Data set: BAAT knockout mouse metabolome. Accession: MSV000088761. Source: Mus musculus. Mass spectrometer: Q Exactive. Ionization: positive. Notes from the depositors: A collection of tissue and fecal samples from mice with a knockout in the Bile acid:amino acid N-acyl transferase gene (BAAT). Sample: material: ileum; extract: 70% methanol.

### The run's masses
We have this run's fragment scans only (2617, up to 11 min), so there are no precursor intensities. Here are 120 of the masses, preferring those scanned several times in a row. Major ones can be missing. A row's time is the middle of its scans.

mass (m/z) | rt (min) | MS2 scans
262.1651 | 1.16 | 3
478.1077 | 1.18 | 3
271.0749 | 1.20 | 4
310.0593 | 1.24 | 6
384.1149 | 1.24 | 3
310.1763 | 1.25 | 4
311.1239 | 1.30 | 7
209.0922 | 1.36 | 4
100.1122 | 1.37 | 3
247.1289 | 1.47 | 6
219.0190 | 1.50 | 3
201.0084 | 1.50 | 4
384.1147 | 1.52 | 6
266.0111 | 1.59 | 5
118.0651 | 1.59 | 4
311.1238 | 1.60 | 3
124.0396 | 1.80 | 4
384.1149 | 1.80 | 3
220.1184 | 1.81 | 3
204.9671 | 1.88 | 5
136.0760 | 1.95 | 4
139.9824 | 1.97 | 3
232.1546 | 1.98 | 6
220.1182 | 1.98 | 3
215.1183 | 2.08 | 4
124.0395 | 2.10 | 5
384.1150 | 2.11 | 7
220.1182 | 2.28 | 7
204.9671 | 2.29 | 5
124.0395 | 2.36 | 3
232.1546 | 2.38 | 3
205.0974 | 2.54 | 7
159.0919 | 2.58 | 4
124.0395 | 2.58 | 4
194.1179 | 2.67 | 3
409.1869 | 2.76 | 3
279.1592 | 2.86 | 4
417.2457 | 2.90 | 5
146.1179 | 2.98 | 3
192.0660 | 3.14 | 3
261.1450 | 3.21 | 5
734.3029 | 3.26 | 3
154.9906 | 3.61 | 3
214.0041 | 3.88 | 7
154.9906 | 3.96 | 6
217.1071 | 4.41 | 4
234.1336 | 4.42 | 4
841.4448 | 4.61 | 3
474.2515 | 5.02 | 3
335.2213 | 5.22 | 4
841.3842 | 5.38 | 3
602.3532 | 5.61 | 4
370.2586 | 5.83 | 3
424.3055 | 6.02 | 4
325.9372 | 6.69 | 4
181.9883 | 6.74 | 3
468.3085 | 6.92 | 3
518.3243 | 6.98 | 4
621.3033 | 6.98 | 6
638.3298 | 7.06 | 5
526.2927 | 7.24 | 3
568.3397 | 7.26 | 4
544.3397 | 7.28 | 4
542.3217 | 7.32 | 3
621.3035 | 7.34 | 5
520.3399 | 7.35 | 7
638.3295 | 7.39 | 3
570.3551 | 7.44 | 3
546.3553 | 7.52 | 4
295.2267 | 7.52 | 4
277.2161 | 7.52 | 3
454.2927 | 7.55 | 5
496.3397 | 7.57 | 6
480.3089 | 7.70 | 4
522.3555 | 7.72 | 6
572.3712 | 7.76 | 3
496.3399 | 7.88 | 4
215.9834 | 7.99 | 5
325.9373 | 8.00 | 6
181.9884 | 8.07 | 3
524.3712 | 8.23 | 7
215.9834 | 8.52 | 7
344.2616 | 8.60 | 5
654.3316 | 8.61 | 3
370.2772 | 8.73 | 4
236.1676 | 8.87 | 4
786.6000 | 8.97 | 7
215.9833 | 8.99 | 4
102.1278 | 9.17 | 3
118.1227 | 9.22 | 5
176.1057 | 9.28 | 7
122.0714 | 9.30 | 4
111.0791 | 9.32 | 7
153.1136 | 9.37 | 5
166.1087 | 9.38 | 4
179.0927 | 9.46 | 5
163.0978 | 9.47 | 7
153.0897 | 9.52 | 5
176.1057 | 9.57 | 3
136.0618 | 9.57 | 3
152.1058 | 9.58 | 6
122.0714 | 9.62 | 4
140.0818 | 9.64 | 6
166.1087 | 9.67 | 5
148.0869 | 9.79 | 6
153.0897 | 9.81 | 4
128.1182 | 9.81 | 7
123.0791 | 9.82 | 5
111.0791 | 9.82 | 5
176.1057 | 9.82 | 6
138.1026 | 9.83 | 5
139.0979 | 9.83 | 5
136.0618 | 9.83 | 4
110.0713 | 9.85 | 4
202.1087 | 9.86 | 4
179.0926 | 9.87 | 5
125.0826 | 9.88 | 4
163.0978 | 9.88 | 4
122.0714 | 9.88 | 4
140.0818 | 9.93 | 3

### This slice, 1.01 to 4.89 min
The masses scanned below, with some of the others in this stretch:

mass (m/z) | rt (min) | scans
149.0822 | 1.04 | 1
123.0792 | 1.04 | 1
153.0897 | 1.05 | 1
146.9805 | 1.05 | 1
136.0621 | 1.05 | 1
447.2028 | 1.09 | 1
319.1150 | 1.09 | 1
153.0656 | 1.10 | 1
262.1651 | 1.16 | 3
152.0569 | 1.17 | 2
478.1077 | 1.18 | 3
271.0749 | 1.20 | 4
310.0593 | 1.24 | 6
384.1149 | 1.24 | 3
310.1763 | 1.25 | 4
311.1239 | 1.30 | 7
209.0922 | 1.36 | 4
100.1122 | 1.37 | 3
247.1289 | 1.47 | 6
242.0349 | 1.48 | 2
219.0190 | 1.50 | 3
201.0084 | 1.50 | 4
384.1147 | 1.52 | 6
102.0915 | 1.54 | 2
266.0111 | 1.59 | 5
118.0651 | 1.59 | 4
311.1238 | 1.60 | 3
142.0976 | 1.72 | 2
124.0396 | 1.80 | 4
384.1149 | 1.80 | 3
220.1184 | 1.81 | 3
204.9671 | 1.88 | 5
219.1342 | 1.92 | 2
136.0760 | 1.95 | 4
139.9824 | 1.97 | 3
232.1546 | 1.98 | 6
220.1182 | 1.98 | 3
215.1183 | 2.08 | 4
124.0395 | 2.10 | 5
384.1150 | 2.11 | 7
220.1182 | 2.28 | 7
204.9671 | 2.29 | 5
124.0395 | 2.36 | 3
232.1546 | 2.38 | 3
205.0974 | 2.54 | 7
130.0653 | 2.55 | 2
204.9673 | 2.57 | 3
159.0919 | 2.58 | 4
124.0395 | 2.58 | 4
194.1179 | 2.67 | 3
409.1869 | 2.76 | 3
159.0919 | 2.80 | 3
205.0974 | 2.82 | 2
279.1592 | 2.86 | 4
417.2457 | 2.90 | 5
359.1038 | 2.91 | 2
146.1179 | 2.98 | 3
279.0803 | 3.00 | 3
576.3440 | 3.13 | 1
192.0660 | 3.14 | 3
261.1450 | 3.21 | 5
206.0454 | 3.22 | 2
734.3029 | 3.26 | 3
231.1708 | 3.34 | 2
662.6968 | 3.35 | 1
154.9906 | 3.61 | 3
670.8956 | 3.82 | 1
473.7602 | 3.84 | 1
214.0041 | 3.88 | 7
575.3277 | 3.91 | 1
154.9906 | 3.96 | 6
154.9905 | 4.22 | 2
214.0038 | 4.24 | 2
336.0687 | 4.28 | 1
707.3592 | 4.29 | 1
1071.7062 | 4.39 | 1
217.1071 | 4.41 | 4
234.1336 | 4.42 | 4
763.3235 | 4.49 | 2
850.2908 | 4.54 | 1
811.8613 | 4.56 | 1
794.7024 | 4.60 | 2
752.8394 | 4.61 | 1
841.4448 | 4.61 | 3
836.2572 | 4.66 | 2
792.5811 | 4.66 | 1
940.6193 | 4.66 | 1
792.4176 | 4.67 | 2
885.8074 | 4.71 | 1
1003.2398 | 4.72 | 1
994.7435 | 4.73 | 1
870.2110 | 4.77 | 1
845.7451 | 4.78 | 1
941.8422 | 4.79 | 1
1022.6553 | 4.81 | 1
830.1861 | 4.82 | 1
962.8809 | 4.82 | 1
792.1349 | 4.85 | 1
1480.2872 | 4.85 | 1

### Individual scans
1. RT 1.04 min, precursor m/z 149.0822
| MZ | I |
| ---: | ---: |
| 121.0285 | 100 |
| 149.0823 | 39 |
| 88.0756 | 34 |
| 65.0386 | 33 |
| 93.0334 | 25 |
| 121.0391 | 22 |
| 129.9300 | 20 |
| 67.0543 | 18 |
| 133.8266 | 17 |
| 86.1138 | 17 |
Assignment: Ion formula C7H9N4+; adduct and structure open. A better scan would help confirm this.

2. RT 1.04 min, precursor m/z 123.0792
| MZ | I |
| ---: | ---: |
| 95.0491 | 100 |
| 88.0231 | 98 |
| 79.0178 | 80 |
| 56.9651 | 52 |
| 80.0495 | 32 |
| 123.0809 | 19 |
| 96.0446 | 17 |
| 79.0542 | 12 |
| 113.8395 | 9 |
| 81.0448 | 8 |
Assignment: Tentative composition C2H12N4P+. Possibly formed in the source.

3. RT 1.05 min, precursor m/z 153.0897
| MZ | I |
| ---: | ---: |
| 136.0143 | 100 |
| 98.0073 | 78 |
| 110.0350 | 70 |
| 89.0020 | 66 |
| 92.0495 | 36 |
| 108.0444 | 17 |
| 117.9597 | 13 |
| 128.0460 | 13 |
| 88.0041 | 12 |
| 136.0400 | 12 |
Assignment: Low-mass fragments fit 110.0350 C4H4N3O+, 108.0444 C6H6NO+, 92.0495 C6H6N+.

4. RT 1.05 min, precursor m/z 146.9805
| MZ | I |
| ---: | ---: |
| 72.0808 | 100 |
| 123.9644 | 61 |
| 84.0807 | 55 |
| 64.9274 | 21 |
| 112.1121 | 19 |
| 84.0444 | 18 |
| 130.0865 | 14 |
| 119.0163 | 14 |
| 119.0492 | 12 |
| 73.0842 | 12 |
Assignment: Reads as inorganic or metal-containing ion. A better scan would help confirm this.

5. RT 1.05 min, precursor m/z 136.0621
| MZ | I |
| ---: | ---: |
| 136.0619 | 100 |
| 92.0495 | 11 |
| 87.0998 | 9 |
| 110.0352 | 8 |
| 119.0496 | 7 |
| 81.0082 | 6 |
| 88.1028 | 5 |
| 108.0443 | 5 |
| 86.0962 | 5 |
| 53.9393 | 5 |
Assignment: Tentative composition C5H6N5+.

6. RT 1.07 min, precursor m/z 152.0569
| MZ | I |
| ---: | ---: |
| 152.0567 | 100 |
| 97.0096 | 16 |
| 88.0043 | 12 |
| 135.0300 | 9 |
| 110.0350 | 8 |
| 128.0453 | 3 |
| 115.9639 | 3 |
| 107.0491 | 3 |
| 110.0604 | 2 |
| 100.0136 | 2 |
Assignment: Ion formula C5H6N5O+; adduct and structure open.

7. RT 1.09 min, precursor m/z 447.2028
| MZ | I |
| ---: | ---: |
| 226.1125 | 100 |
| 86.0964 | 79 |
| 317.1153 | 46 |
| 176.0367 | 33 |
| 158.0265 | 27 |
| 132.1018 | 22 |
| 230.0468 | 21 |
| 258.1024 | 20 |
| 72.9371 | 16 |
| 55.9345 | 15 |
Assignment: Low-mass fragments fit 132.1018 C6H14NO2+, 86.0964 C5H12N+. Possible markers: 86.0964 (leucine or isoleucine immonium).

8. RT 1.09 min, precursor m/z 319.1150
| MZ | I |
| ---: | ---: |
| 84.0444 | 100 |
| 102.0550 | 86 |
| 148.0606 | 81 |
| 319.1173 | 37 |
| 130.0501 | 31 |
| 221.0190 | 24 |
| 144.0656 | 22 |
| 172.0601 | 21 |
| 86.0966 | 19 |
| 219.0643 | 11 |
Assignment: Tentatively CC(=O)NC(CCC(=O)O)C(=O)NC(CCC(=O)O)C(=O)O or a related isomer (C12H18N2O8, [M+H]+). A better scan would help confirm this.
Peak formulas, by exact mass: 319.1173 C12H19N2O8+ precursor | 221.0190 C9H5N2O5+ | 172.0601 C7H10NO4+ | 148.0606 C5H10NO4+ | 144.0656 C6H10NO3+ | 130.0501 C5H8NO3+ | 102.0550 C4H8NO2+ | 86.0966 C5H12N+ | 84.0444 C4H6NO+

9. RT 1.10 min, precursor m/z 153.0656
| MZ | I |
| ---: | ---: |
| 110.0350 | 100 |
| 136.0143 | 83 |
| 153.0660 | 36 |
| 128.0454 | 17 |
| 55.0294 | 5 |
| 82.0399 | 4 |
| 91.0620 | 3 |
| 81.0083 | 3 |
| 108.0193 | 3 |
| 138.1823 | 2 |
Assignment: Ion formula C7H9N2O2+; adduct and structure open. A better scan would help confirm this.

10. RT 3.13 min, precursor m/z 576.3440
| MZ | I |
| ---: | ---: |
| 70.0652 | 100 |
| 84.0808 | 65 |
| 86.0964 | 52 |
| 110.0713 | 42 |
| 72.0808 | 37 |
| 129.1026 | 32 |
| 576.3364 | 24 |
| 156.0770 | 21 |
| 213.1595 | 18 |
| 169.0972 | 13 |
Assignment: Low-mass fragments fit 169.0972 C8H13N2O2+, 156.0770 C6H10N3O2+, 129.1026 C6H13N2O+, 110.0713 C5H8N3+, 86.0964 C5H12N+, 84.0808 C5H10N+, 72.0808 C4H10N+, 70.0652 C4H8N+. Possible markers: 110.0713 (histidine immonium), 86.0964 (leucine or isoleucine immonium), 84.0808 (lysine or pipecolate immonium).

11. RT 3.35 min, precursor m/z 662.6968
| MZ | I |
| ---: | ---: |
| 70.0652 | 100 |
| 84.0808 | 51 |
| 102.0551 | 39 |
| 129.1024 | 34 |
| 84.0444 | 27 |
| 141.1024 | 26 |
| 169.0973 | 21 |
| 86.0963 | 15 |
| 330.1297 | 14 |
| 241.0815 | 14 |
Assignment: Low-mass fragments fit 169.0973 C8H13N2O2+, 141.1024 C7H13N2O+, 129.1024 C6H13N2O+, 102.0551 C4H8NO2+, 86.0963 C5H12N+, 84.0808 C5H10N+, 84.0444 C4H6NO+, 70.0652 C4H8N+. Possible markers: 86.0963 (leucine or isoleucine immonium), 84.0808 (lysine or pipecolate immonium), 84.0444 (glutamate or glutamine fragment).

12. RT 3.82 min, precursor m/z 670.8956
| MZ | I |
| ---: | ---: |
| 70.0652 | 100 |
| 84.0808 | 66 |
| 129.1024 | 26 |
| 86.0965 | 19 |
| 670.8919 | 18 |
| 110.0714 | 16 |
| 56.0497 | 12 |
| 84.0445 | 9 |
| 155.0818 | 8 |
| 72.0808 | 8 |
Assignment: Low-mass fragments fit 155.0818 C7H11N2O2+, 129.1024 C6H13N2O+, 110.0714 C5H8N3+, 86.0965 C5H12N+, 84.0808 C5H10N+, 84.0445 C4H6NO+, 72.0808 C4H10N+, 70.0652 C4H8N+, 56.0497 C3H6N+. Possible markers: 110.0714 (histidine immonium), 86.0965 (leucine or isoleucine immonium), 84.0808 (lysine or pipecolate immonium).

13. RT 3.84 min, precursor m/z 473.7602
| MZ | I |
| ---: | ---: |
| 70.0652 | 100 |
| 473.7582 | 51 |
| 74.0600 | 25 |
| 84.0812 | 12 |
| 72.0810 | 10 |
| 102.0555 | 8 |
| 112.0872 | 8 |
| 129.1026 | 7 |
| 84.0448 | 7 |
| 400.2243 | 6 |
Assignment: Low-mass fragments fit 129.1026 C6H13N2O+, 112.0872 C5H10N3+, 102.0555 C4H8NO2+, 84.0812 C5H10N+, 84.0448 C4H6NO+, 74.0600 C3H8NO+, 72.0810 C4H10N+, 70.0652 C4H8N+. Possible markers: 70.0652 (proline immonium).

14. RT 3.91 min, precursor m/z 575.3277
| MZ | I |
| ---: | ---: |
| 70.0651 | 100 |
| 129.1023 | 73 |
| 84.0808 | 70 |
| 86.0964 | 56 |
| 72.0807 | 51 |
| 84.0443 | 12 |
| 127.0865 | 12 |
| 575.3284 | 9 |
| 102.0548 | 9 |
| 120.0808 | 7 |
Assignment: Tentative composition C27H43N8O6+. This spectrum alone may not be enough to confirm it.
Peak formulas, by exact mass: 575.3284 C27H43N8O6+ precursor | 129.1023 C6H13N2O+ | 127.0865 C6H11N2O+ | 120.0808 C8H10N+ | 102.0548 C4H8NO2+ | 86.0964 C5H12N+ | 84.0808 C5H10N+ | 84.0443 C4H6NO+ | 72.0807 C4H10N+ | 70.0651 C4H8N+

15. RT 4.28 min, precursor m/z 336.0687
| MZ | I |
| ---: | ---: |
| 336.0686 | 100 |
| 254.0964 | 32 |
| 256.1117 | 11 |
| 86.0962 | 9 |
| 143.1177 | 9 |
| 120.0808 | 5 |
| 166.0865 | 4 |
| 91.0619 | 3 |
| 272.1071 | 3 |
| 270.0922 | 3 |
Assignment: Tentative composition C19H14NO3S+. A better scan would help confirm this.
Chance of each structure for C19H13NO3S [M+H]+: 3-benzo[b]quinolizin-5-ium-11-ylbenzenesulfonic acid, O=S(=O)([O-])c1cccc(-c2c3ccccc3c[n+]3ccccc23)c1 (0.24) | 2-phenanthridin-6-ylbenzenesulfonic acid, O=S(=O)(O)c1ccccc1-c1nc2ccccc2c2ccccc12 (0.08) | not listed (0.68)
Peak formulas, by exact mass: 336.0686 C19H14NO3S+ precursor | 272.1071 C19H14NO+ (loss of O2S) | 270.0922 C19H12NO+ (loss of H2O2S) | 256.1117 C19H14N+ (loss of SO3) | 254.0964 C19H12N+ (loss of H2O3S)

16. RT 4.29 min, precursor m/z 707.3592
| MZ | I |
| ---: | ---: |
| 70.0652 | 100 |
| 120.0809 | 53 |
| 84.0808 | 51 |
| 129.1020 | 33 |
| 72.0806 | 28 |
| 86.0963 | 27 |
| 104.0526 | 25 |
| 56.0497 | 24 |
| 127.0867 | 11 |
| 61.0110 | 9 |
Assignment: Low-mass fragments fit 129.1020 C6H13N2O+, 127.0867 C6H11N2O+, 120.0809 C8H10N+, 86.0963 C5H12N+, 84.0808 C5H10N+, 72.0806 C4H10N+, 70.0652 C4H8N+, 56.0497 C3H6N+. Possible markers: 120.0809 (phenylalanine immonium), 86.0963 (leucine or isoleucine immonium), 84.0808 (lysine or pipecolate immonium).

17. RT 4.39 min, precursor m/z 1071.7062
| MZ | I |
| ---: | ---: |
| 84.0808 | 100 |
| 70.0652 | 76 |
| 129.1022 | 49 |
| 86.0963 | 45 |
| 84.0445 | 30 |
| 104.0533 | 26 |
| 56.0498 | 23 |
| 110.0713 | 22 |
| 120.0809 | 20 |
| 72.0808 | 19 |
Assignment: Low-mass fragments fit 129.1022 C6H13N2O+, 120.0809 C8H10N+, 110.0713 C5H8N3+, 86.0963 C5H12N+, 84.0808 C5H10N+, 84.0445 C4H6NO+, 72.0808 C4H10N+, 70.0652 C4H8N+, 56.0498 C3H6N+. Possible markers: 120.0809 (phenylalanine immonium), 110.0713 (histidine immonium), 86.0963 (leucine or isoleucine immonium).

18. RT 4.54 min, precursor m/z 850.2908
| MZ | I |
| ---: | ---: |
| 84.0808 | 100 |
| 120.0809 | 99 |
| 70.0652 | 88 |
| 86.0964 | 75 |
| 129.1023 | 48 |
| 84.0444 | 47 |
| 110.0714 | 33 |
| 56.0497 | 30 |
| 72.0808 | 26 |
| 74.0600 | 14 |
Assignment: Low-mass fragments fit 129.1023 C6H13N2O+, 120.0809 C8H10N+, 110.0714 C5H8N3+, 86.0964 C5H12N+, 84.0808 C5H10N+, 84.0444 C4H6NO+, 74.0600 C3H8NO+, 72.0808 C4H10N+, 70.0652 C4H8N+, 56.0497 C3H6N+. Possible markers: 120.0809 (phenylalanine immonium), 110.0714 (histidine immonium), 86.0964 (leucine or isoleucine immonium).

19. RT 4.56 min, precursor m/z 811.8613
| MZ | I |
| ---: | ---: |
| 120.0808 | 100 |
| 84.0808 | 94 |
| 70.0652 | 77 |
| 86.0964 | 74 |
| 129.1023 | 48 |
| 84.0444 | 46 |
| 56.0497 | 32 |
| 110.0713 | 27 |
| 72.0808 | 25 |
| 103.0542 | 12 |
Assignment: Low-mass fragments fit 129.1023 C6H13N2O+, 120.0808 C8H10N+, 110.0713 C5H8N3+, 103.0542 C8H7+, 86.0964 C5H12N+, 84.0808 C5H10N+, 84.0444 C4H6NO+, 72.0808 C4H10N+, 70.0652 C4H8N+, 56.0497 C3H6N+. Possible markers: 120.0808 (phenylalanine immonium), 110.0713 (histidine immonium), 86.0964 (leucine or isoleucine immonium).

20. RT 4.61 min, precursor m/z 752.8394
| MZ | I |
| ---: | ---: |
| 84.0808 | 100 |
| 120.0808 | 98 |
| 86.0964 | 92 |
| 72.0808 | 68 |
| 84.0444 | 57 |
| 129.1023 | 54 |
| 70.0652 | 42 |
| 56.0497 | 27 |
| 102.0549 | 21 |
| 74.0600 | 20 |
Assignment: Low-mass fragments fit 129.1023 C6H13N2O+, 120.0808 C8H10N+, 102.0549 C4H8NO2+, 86.0964 C5H12N+, 84.0808 C5H10N+, 84.0444 C4H6NO+, 74.0600 C3H8NO+, 72.0808 C4H10N+, 70.0652 C4H8N+, 56.0497 C3H6N+. Possible markers: 120.0808 (phenylalanine immonium), 86.0964 (leucine or isoleucine immonium), 84.0808 (lysine or pipecolate immonium).

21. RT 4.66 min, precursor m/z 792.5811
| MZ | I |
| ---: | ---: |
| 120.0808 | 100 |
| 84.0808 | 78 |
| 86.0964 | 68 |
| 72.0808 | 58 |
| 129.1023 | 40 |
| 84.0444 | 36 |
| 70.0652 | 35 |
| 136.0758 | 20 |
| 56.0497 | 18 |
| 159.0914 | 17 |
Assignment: Low-mass fragments fit 159.0914 C10H11N2+, 136.0758 C8H10NO+, 129.1023 C6H13N2O+, 120.0808 C8H10N+, 86.0964 C5H12N+, 84.0808 C5H10N+, 84.0444 C4H6NO+, 72.0808 C4H10N+, 70.0652 C4H8N+, 56.0497 C3H6N+. Possible markers: 159.0914 (tryptophan immonium), 136.0758 (tyrosine immonium), 120.0808 (phenylalanine immonium).

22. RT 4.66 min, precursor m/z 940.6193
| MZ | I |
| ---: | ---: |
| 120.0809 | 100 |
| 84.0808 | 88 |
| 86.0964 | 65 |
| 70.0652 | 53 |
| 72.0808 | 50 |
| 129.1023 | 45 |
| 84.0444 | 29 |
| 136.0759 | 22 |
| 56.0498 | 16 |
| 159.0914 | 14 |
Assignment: Low-mass fragments fit 159.0914 C10H11N2+, 136.0759 C8H10NO+, 129.1023 C6H13N2O+, 120.0809 C8H10N+, 86.0964 C5H12N+, 84.0808 C5H10N+, 84.0444 C4H6NO+, 72.0808 C4H10N+, 70.0652 C4H8N+, 56.0498 C3H6N+. Possible markers: 136.0759 (tyrosine immonium), 120.0809 (phenylalanine immonium), 86.0964 (leucine or isoleucine immonium).

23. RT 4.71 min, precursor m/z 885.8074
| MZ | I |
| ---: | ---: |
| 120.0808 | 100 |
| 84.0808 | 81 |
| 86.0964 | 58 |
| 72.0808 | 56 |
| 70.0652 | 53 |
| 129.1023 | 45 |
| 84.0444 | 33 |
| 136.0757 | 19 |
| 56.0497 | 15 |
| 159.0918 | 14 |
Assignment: Low-mass fragments fit 159.0918 C10H11N2+, 136.0757 C8H10NO+, 129.1023 C6H13N2O+, 120.0808 C8H10N+, 86.0964 C5H12N+, 84.0808 C5H10N+, 84.0444 C4H6NO+, 72.0808 C4H10N+, 70.0652 C4H8N+, 56.0497 C3H6N+. Possible markers: 136.0757 (tyrosine immonium), 120.0808 (phenylalanine immonium), 86.0964 (leucine or isoleucine immonium).

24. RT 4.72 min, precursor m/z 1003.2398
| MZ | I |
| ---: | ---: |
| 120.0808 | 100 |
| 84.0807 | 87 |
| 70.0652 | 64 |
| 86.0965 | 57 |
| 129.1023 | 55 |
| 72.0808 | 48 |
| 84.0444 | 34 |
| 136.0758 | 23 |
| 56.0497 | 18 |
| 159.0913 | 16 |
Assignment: Low-mass fragments fit 159.0913 C10H11N2+, 136.0758 C8H10NO+, 129.1023 C6H13N2O+, 120.0808 C8H10N+, 86.0965 C5H12N+, 84.0807 C5H10N+, 84.0444 C4H6NO+, 72.0808 C4H10N+, 70.0652 C4H8N+, 56.0497 C3H6N+. Possible markers: 159.0913 (tryptophan immonium), 136.0758 (tyrosine immonium), 120.0808 (phenylalanine immonium).

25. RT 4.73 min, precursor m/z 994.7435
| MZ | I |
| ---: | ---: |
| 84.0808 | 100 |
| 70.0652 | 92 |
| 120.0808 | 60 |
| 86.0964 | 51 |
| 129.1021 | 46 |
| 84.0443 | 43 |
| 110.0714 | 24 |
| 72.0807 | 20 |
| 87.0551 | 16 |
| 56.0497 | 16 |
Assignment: Low-mass fragments fit 129.1021 C6H13N2O+, 120.0808 C8H10N+, 110.0714 C5H8N3+, 87.0551 C3H7N2O+, 86.0964 C5H12N+, 84.0808 C5H10N+, 84.0443 C4H6NO+, 72.0807 C4H10N+, 70.0652 C4H8N+, 56.0497 C3H6N+. Possible markers: 120.0808 (phenylalanine immonium), 110.0714 (histidine immonium), 86.0964 (leucine or isoleucine immonium).

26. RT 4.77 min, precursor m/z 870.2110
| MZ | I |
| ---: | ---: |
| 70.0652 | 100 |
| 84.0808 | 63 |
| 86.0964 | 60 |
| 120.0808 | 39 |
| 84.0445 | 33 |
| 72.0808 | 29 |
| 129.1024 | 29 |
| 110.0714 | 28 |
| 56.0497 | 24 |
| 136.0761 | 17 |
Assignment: Low-mass fragments fit 136.0761 C8H10NO+, 129.1024 C6H13N2O+, 120.0808 C8H10N+, 110.0714 C5H8N3+, 86.0964 C5H12N+, 84.0808 C5H10N+, 84.0445 C4H6NO+, 72.0808 C4H10N+, 70.0652 C4H8N+, 56.0497 C3H6N+. Possible markers: 136.0761 (tyrosine immonium), 120.0808 (phenylalanine immonium), 110.0714 (histidine immonium).

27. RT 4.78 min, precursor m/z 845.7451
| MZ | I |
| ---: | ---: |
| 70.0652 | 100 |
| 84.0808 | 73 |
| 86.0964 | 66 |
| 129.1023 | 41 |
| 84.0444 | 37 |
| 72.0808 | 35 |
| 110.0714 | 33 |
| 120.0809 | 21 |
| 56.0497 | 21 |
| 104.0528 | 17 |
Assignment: Low-mass fragments fit 129.1023 C6H13N2O+, 120.0809 C8H10N+, 110.0714 C5H8N3+, 86.0964 C5H12N+, 84.0808 C5H10N+, 84.0444 C4H6NO+, 72.0808 C4H10N+, 70.0652 C4H8N+, 56.0497 C3H6N+. Possible markers: 120.0809 (phenylalanine immonium), 110.0714 (histidine immonium), 86.0964 (leucine or isoleucine immonium).

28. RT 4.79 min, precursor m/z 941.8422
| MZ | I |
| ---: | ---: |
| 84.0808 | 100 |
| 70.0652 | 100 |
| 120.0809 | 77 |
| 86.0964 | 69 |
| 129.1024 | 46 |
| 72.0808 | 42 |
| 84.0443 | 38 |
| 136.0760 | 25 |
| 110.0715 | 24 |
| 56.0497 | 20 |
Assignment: Low-mass fragments fit 136.0760 C8H10NO+, 129.1024 C6H13N2O+, 120.0809 C8H10N+, 110.0715 C5H8N3+, 86.0964 C5H12N+, 84.0808 C5H10N+, 84.0443 C4H6NO+, 72.0808 C4H10N+, 70.0652 C4H8N+, 56.0497 C3H6N+. Possible markers: 136.0760 (tyrosine immonium), 120.0809 (phenylalanine immonium), 110.0715 (histidine immonium).

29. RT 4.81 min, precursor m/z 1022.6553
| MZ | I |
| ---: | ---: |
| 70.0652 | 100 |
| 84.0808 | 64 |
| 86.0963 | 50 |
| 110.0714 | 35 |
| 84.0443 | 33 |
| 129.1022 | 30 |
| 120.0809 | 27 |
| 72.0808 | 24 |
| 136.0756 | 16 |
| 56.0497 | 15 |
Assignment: Low-mass fragments fit 136.0756 C8H10NO+, 129.1022 C6H13N2O+, 120.0809 C8H10N+, 110.0714 C5H8N3+, 86.0963 C5H12N+, 84.0808 C5H10N+, 84.0443 C4H6NO+, 72.0808 C4H10N+, 70.0652 C4H8N+, 56.0497 C3H6N+. Possible markers: 136.0756 (tyrosine immonium), 120.0809 (phenylalanine immonium), 110.0714 (histidine immonium).

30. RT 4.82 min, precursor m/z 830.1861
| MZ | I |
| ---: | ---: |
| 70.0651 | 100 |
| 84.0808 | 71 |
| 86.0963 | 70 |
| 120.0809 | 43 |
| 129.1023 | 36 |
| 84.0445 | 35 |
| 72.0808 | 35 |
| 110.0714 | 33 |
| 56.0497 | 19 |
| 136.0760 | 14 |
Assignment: Low-mass fragments fit 136.0760 C8H10NO+, 129.1023 C6H13N2O+, 120.0809 C8H10N+, 110.0714 C5H8N3+, 86.0963 C5H12N+, 84.0808 C5H10N+, 84.0445 C4H6NO+, 72.0808 C4H10N+, 70.0651 C4H8N+, 56.0497 C3H6N+. Possible markers: 120.0809 (phenylalanine immonium), 110.0714 (histidine immonium), 86.0963 (leucine or isoleucine immonium).

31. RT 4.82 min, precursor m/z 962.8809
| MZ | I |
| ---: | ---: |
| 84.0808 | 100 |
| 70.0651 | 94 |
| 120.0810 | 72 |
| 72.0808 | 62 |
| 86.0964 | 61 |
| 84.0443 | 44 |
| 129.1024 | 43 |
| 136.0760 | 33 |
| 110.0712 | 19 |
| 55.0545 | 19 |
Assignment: Low-mass fragments fit 136.0760 C8H10NO+, 129.1024 C6H13N2O+, 120.0810 C8H10N+, 110.0712 C5H8N3+, 86.0964 C5H12N+, 84.0808 C5H10N+, 84.0443 C4H6NO+, 72.0808 C4H10N+, 70.0651 C4H8N+, 55.0545 C4H7+. Possible markers: 136.0760 (tyrosine immonium), 120.0810 (phenylalanine immonium), 110.0712 (histidine immonium).

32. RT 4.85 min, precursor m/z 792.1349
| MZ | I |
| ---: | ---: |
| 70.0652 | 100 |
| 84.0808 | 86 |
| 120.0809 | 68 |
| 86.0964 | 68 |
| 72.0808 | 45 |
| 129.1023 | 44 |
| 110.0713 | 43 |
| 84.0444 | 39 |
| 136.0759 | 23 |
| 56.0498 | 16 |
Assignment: Low-mass fragments fit 136.0759 C8H10NO+, 129.1023 C6H13N2O+, 120.0809 C8H10N+, 110.0713 C5H8N3+, 86.0964 C5H12N+, 84.0808 C5H10N+, 84.0444 C4H6NO+, 72.0808 C4H10N+, 70.0652 C4H8N+, 56.0498 C3H6N+. Possible markers: 136.0759 (tyrosine immonium), 120.0809 (phenylalanine immonium), 110.0713 (histidine immonium).

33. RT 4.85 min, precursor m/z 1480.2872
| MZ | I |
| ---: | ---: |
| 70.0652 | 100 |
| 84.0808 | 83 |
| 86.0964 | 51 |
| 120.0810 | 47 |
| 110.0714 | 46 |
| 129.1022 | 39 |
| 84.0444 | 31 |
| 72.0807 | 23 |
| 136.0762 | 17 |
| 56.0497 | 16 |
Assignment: Low-mass fragments fit 136.0762 C8H10NO+, 129.1022 C6H13N2O+, 120.0810 C8H10N+, 110.0714 C5H8N3+, 86.0964 C5H12N+, 84.0808 C5H10N+, 84.0444 C4H6NO+, 72.0807 C4H10N+, 70.0652 C4H8N+, 56.0497 C3H6N+. Possible markers: 136.0762 (tyrosine immonium), 120.0810 (phenylalanine immonium), 110.0714 (histidine immonium).

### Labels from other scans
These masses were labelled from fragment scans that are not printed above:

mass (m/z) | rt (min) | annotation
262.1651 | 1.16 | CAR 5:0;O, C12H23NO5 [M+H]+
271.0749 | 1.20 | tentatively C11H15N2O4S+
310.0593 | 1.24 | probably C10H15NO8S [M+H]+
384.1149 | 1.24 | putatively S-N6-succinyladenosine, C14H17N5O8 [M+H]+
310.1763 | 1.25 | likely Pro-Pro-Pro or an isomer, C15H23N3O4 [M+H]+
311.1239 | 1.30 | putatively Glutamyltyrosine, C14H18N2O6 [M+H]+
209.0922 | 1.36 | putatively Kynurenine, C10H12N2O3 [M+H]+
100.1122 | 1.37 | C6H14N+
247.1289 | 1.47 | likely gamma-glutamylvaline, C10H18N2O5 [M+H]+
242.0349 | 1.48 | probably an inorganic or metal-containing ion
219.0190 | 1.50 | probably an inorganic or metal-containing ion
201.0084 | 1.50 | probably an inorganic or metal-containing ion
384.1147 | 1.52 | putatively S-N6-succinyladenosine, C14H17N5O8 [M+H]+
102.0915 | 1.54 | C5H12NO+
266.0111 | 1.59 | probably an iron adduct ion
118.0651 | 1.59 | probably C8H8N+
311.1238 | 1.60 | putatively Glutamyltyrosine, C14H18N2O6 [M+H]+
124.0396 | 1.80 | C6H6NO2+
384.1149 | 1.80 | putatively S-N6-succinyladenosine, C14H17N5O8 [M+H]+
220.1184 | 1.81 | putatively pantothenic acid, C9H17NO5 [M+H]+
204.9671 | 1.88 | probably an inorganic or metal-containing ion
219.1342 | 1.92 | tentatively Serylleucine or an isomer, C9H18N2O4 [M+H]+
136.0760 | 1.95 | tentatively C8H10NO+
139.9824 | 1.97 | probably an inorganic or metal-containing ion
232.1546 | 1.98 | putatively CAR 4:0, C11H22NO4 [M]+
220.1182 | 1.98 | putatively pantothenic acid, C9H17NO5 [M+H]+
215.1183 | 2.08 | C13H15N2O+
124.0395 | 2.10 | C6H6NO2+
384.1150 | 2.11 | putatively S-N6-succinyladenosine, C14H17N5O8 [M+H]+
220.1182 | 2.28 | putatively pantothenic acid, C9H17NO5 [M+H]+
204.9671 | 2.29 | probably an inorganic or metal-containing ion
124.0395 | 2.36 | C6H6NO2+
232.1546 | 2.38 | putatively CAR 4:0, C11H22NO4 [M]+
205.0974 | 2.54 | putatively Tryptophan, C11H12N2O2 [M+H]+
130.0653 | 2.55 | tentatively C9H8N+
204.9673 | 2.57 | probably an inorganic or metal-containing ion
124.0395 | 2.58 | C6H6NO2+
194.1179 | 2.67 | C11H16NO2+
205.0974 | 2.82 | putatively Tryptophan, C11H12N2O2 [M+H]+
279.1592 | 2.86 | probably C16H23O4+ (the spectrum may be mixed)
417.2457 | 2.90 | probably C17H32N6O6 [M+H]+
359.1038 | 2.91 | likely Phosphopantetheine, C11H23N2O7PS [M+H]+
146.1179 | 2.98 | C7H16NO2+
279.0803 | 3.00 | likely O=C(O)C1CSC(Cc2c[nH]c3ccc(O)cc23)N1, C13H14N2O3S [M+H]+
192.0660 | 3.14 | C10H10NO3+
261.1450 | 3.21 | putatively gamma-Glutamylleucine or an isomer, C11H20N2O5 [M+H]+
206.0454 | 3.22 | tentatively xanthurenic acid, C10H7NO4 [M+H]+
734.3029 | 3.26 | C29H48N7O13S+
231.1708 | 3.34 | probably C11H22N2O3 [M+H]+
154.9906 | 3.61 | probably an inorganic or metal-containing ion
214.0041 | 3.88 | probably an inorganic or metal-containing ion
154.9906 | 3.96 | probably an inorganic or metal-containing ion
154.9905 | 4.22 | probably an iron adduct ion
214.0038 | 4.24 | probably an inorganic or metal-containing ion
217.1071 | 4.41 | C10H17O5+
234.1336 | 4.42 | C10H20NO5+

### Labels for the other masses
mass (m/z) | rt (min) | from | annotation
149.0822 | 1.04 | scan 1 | probably C7H9N4+
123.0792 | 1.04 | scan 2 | tentatively C2H12N4P+
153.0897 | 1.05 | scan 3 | unlabelled
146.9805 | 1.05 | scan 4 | probably an inorganic or metal-containing ion
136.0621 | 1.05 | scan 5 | tentatively C5H6N5+
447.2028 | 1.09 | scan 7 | unlabelled
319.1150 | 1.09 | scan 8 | tentatively CC(=O)NC(CCC(=O)O)C(=O)NC(CCC(=O)O)C(=O)O or an isomer, C12H18N2O8 [M+H]+
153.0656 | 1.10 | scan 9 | probably C7H9N2O2+
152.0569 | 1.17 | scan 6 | probably C5H6N5O+
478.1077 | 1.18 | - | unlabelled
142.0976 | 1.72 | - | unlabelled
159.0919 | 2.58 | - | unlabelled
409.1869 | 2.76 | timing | probably [2M+H]+ of the molecule that gives 205.0974 (putatively Tryptophan)
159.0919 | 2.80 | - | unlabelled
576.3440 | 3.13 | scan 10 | unlabelled
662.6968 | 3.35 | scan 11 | unlabelled
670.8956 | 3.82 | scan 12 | unlabelled
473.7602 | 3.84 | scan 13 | unlabelled
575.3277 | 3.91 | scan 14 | tentatively C27H43N8O6+
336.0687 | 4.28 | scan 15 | tentatively C19H14NO3S+
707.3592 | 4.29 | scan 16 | unlabelled
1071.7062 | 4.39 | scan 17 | unlabelled
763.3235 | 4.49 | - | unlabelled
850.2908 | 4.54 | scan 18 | unlabelled
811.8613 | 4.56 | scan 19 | unlabelled
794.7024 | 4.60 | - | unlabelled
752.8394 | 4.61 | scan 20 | unlabelled
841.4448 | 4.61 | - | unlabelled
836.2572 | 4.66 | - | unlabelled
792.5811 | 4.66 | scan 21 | unlabelled
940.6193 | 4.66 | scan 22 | unlabelled
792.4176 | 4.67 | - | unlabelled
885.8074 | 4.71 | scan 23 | unlabelled
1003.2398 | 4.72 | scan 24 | unlabelled
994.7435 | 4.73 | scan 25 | unlabelled
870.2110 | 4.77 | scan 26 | unlabelled
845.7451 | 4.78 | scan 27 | unlabelled
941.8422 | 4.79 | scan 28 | unlabelled
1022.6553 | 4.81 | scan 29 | unlabelled
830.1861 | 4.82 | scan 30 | unlabelled
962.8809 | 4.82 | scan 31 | unlabelled
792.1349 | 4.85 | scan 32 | unlabelled
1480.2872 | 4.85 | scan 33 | unlabelled

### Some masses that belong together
- At 2.82 min, 2 masses probably come from one molecule, putatively Tryptophan (C11H12N2O2): 205.0974 [M+H]+ and 409.1869 [2M+H]+.